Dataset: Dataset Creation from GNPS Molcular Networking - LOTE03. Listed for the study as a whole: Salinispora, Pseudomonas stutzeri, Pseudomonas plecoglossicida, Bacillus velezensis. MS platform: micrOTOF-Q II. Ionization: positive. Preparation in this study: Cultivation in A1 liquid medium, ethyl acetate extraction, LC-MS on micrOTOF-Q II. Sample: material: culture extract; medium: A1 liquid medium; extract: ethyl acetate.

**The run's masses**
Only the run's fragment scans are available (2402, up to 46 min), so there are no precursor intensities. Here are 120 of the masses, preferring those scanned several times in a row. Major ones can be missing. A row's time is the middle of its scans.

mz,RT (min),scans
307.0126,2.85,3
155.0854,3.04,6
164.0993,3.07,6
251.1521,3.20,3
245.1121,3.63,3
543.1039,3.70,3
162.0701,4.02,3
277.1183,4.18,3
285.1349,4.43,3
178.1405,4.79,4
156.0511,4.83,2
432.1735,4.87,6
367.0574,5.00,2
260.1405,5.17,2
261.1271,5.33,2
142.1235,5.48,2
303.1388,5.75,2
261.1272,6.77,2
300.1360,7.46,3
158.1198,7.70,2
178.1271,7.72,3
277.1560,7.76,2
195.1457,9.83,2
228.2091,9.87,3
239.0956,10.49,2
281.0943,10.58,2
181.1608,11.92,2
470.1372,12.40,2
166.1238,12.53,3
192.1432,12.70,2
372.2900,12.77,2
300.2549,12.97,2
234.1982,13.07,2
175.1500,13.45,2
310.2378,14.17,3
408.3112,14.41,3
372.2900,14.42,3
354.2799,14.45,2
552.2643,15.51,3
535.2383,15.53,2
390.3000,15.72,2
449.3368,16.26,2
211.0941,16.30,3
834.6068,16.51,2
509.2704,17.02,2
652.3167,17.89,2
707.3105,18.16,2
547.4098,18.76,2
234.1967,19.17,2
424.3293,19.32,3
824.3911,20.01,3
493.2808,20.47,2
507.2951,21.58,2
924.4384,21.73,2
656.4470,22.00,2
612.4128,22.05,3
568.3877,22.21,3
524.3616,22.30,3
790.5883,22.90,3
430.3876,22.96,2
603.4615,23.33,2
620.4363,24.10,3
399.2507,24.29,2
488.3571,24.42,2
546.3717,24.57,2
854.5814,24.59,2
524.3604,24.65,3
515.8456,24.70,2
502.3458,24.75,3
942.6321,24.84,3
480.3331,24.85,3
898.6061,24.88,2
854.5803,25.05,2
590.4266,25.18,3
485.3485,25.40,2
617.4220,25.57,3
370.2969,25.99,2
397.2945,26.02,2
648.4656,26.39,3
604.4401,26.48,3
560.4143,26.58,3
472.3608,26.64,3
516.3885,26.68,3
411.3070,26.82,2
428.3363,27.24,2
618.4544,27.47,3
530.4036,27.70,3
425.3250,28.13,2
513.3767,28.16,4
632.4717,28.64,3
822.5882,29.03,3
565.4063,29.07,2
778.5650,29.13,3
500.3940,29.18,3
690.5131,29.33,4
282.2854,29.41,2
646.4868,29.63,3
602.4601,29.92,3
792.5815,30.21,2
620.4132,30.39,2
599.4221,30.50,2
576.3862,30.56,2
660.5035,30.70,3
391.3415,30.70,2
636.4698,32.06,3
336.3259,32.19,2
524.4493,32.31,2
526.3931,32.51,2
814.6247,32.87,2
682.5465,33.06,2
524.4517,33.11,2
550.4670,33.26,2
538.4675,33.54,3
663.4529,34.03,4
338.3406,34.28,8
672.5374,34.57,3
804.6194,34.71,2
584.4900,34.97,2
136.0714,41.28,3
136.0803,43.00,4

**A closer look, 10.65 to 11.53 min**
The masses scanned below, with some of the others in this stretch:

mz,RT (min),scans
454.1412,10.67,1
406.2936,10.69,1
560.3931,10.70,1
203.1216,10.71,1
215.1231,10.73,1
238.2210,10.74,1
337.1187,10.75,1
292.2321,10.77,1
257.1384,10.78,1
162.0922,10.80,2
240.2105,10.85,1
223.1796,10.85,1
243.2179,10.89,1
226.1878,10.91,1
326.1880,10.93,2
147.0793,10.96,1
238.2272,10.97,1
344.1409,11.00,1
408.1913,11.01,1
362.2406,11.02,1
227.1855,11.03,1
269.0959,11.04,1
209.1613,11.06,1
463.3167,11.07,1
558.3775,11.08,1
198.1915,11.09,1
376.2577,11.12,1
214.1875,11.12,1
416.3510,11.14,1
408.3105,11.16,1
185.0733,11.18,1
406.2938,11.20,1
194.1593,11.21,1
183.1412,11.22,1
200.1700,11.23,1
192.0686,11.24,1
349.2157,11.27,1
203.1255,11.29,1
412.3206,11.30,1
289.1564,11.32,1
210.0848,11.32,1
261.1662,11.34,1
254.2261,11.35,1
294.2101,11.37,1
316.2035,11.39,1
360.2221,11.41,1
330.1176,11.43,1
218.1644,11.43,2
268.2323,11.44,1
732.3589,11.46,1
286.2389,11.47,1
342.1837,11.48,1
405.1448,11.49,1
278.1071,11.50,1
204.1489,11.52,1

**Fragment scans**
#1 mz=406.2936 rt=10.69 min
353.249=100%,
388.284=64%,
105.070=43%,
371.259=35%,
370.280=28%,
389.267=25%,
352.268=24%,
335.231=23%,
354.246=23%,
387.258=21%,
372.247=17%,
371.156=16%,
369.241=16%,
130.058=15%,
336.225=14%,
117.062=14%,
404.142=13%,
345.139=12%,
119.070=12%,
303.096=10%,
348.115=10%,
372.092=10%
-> Ion formula probably C24H40NO4+.
Peak formulas, by exact mass:
- 105.070: C8H9+
- 119.070: C5H11O3+
- 352.268: C24H34NO+ (3 H2O lost)
- 353.249: C24H33O2+ (2 H2O + NH3 lost)
- 354.246: C23H32NO2+
- 371.259: C24H35O3+ (H2O + NH3 lost)
- 388.284: C24H38NO3+ (H2O lost)
- 389.267: C24H37O4+ (NH3 lost)

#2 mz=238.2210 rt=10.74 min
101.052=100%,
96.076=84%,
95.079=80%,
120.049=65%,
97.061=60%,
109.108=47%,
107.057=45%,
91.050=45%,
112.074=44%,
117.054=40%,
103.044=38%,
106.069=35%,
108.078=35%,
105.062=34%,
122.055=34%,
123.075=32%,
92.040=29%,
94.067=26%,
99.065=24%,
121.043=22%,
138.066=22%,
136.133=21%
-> Low-mass fragments fit 94.067 C6H8N+.

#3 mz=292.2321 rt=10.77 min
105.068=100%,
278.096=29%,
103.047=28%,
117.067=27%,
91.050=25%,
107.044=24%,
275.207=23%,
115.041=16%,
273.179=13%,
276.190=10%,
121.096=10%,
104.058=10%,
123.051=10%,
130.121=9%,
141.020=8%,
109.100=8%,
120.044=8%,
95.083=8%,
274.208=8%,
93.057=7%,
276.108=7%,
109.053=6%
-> Candidate ion formulas, none certain: C12H30N5O3+, score 0.14. Losses from the precursor: NH3 to 275.207. Low-mass fragments fit 121.096 C4H13N2O2+.

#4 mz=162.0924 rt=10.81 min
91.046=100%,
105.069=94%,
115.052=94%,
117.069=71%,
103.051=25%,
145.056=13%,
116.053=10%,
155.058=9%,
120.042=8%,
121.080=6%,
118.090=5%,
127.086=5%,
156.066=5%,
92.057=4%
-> Ion formula C10H12NO+; adduct and structure open. Some main peaks are unassigned, so the spectrum may be mixed.

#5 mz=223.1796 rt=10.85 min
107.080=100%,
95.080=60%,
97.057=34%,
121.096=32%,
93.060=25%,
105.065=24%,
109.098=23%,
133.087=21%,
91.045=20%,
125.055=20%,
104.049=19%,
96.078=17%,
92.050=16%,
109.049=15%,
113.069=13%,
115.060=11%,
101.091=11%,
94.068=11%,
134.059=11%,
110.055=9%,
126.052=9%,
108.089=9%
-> Unassigned.

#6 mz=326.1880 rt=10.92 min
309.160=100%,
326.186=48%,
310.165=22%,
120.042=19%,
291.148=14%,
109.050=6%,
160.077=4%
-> Ion formula probably C19H24N3O2+.
Peak formulas, by exact mass:
- 160.077: C10H10NO+
- 291.148: C19H19N2O+ (H2O + NH3 lost)
- 309.160: C19H21N2O2+ (NH3 lost)
- 326.186: C19H24N3O2+ (precursor)

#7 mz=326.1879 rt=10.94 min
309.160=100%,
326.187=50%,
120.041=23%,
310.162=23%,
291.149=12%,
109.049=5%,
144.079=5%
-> Ion formula probably C19H24N3O2+.
Peak formulas, by exact mass:
- 291.149: C19H19N2O+ (H2O + NH3 lost)
- 309.160: C19H21N2O2+ (NH3 lost)
- 326.187: C19H24N3O2+ (precursor)

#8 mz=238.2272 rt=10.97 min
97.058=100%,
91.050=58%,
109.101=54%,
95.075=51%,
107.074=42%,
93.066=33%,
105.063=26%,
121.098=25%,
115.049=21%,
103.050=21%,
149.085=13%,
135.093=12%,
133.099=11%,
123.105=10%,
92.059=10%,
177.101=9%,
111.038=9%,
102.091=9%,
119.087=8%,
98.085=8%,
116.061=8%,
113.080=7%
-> Unknown.

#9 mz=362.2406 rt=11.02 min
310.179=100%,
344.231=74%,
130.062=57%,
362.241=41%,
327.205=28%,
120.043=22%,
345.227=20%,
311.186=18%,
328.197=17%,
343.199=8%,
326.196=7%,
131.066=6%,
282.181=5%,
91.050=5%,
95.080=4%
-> Losses from the precursor: H2O to 344.231, H2O + NH3 to 327.205.

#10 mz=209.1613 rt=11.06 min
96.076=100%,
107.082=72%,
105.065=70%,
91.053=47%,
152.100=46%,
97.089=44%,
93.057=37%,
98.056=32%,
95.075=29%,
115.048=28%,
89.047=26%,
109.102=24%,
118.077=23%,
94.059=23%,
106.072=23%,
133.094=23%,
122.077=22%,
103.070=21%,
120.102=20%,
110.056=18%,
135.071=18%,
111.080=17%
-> Low-mass fragments fit 120.102 C5H14NO2+.

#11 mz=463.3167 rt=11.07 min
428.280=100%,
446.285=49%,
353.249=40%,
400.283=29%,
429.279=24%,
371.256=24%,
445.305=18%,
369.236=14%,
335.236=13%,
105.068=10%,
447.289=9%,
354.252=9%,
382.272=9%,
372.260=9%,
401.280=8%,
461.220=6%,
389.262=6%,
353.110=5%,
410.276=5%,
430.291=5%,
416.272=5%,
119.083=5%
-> Candidate ion formulas, none certain: C26H43N2O5+, score 0.49. Losses from the precursor: NH3 to 446.285, H2O to 445.305, H2O + NH3 to 428.280.

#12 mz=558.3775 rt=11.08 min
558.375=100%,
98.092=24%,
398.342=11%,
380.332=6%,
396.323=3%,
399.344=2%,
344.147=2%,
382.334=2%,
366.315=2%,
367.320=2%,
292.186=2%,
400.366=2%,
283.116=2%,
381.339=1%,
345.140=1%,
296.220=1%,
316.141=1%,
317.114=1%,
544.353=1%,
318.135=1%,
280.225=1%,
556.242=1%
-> Likely formula C33H51NO6 ([M+H]+, ion C33H52NO6+).

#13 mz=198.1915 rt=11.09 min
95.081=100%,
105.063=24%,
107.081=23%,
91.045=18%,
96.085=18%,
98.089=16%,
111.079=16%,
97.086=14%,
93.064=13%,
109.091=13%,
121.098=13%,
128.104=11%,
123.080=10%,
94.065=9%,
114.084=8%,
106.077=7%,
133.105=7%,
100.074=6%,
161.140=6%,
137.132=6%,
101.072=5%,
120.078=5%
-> Unknown.

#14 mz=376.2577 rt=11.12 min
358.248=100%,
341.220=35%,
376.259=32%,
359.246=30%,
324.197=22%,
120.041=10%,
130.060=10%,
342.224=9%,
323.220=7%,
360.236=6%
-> Losses from the precursor: H2O to 358.248, H2O + NH3 to 341.220.

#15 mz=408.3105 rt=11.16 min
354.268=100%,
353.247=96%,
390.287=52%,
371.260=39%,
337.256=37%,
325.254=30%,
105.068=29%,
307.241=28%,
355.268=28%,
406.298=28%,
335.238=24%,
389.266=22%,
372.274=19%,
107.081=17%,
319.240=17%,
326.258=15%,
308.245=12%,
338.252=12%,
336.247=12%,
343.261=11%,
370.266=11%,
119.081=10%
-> Ion formula C24H42NO4+; adduct and structure open.

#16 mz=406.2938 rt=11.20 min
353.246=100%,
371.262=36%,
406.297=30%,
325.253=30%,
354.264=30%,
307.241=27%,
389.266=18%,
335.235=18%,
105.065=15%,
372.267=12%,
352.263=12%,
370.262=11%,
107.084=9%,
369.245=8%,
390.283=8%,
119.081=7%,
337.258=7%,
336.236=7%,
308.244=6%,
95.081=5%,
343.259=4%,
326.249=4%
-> Ion formula C24H40NO4+; adduct and structure open. Likely class: Steroids and steroid derivatives.
Peak formulas, by exact mass:
- 107.084: C8H11+
- 307.241: C23H31+
- 325.253: C23H33O+
- 326.249: C22H32NO+
- 335.235: C24H31O+
- 352.263: C24H34NO+ (3 H2O lost)
- 353.246: C24H33O2+ (2 H2O + NH3 lost)
- 354.264: C20H36NO4+ (C4H4 lost)
- 371.262: C24H35O3+ (H2O + NH3 lost)
- 389.266: C24H37O4+ (NH3 lost)
- 406.297: C24H40NO4+ (precursor)

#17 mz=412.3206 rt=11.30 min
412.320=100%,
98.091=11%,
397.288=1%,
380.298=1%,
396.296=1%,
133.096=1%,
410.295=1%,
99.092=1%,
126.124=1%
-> Ion formula probably C27H42NO2+. A better scan would help confirm this.

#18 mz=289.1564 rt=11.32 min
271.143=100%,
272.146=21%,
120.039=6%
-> Likely formula C16H20N2O3 ([M+H]+, ion C16H21N2O3+). A better scan would help confirm this.
Peak formulas, by exact mass:
- 271.143: C16H19N2O2+ (H2O lost)
Chance of each structure for C16H20N2O3 [M+H]+:
- O=C(O)CCCCCCCc1nc(=O)c2ccccc2[nH]1 (in silico) (0.11)
- none of these (0.89)

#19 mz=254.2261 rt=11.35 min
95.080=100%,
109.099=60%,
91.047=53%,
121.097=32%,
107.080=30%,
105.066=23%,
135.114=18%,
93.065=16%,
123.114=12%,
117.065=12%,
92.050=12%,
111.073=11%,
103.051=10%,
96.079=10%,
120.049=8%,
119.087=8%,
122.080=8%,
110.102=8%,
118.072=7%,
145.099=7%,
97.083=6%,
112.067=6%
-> No confident match or formula.

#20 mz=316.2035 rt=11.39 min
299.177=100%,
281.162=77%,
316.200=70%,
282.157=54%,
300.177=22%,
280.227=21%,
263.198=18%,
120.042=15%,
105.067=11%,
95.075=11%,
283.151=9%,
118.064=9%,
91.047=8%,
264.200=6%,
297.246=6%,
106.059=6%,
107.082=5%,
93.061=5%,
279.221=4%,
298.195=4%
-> Losses from the precursor: NH3 to 299.177, HCl to 280.227.

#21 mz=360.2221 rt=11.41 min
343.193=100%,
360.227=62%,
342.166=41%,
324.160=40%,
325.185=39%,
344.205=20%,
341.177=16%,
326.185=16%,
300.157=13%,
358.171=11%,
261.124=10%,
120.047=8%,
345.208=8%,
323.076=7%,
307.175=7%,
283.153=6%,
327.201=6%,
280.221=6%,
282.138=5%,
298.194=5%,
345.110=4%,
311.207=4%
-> Losses from the precursor: NH3 to 343.193, H2O + NH3 to 325.185.

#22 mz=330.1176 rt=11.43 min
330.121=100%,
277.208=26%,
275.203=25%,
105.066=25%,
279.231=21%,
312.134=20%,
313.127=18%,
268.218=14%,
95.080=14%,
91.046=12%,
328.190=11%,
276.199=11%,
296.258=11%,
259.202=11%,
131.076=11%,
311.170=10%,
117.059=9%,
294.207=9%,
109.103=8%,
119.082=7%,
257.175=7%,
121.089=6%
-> Low-mass fragments fit 109.103 C8H13+.

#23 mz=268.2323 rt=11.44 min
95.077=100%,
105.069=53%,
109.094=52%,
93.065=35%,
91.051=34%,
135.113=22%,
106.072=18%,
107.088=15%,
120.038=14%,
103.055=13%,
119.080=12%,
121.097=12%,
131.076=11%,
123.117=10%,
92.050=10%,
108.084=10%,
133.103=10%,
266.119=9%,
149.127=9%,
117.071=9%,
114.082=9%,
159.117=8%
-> Low-mass fragments fit 149.127 C6H17N2O2+.

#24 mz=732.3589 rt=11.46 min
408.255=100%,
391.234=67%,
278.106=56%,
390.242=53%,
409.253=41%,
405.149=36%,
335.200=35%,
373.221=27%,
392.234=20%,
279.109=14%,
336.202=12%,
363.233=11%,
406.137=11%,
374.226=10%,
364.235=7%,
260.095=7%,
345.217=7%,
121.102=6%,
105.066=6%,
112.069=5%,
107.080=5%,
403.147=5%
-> Candidate ion formulas, none certain: C45H50NO8+, score 0.16; C36H55NNaO13+, score 0.12. Losses from the precursor: C12H20O10 to 408.255. Low-mass fragments fit 107.080 C3H11N2O2+.

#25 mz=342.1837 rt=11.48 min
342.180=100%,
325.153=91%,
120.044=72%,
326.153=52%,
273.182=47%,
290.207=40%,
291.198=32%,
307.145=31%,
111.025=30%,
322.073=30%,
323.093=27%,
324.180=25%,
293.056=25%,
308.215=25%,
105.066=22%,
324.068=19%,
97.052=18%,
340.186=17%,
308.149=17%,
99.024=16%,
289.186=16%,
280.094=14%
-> Candidate ion formulas, none certain: C19H24N3O3+, score 0.16. Losses from the precursor: H2O + NH3 to 307.145.

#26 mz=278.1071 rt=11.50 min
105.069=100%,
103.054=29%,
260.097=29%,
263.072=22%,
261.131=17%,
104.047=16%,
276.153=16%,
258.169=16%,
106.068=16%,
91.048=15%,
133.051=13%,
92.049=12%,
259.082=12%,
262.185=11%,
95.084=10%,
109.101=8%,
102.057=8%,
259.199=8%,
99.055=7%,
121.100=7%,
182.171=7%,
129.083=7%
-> Candidate ion formulas, none certain: C11H20NO5S+, score 0.56. Top candidate: [M+H]+ of C11H19NO5S. If C11H20NO5S+: assigned product ions: 260.097 C11H18NO4S+, 133.051 C5H9O4+, 121.100 C9H13+, 109.101 C8H13+, 106.068 C4H12NS+, 105.069 C8H9+, 103.054 C8H7+, 102.057 C4H8NO2+, 95.084 C7H11+, 92.049 C6H6N+. Losses from the precursor: H2O to 260.097.

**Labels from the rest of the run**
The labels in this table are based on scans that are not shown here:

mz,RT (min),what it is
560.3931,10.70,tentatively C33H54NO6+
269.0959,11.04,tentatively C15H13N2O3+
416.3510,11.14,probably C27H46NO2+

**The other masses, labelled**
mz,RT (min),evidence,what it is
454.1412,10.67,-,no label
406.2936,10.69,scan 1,tentatively C24H40NO4+
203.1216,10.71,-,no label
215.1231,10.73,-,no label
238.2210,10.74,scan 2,no label
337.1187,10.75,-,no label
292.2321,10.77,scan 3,no label
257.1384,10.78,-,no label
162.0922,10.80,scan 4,probably C10H12NO+ (the spectrum may be mixed)
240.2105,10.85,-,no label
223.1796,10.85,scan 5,no label
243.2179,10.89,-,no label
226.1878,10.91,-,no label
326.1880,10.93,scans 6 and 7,tentatively C19H24N3O2+
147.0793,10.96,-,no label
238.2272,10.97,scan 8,no label
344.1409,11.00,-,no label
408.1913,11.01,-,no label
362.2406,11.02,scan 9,no label
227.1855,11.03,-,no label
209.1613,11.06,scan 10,no label
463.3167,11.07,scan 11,no label
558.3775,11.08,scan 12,probably C33H51NO6 [M+H]+
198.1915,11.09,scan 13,no label
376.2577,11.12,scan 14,no label
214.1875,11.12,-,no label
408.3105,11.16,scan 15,probably C24H42NO4+
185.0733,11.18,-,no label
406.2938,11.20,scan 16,C24H40NO4+
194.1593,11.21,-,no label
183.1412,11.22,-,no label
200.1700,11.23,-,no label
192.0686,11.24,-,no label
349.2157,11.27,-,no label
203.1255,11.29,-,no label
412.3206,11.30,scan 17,tentatively C27H42NO2+
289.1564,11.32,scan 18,probably C16H20N2O3 [M+H]+
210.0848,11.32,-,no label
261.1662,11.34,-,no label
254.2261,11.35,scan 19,no label
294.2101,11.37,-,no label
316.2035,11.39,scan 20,no label
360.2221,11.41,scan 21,no label
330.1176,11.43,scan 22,no label
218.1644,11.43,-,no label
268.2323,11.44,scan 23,no label
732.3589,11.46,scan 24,no label
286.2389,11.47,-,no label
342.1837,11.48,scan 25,no label
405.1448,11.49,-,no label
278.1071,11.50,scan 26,no label
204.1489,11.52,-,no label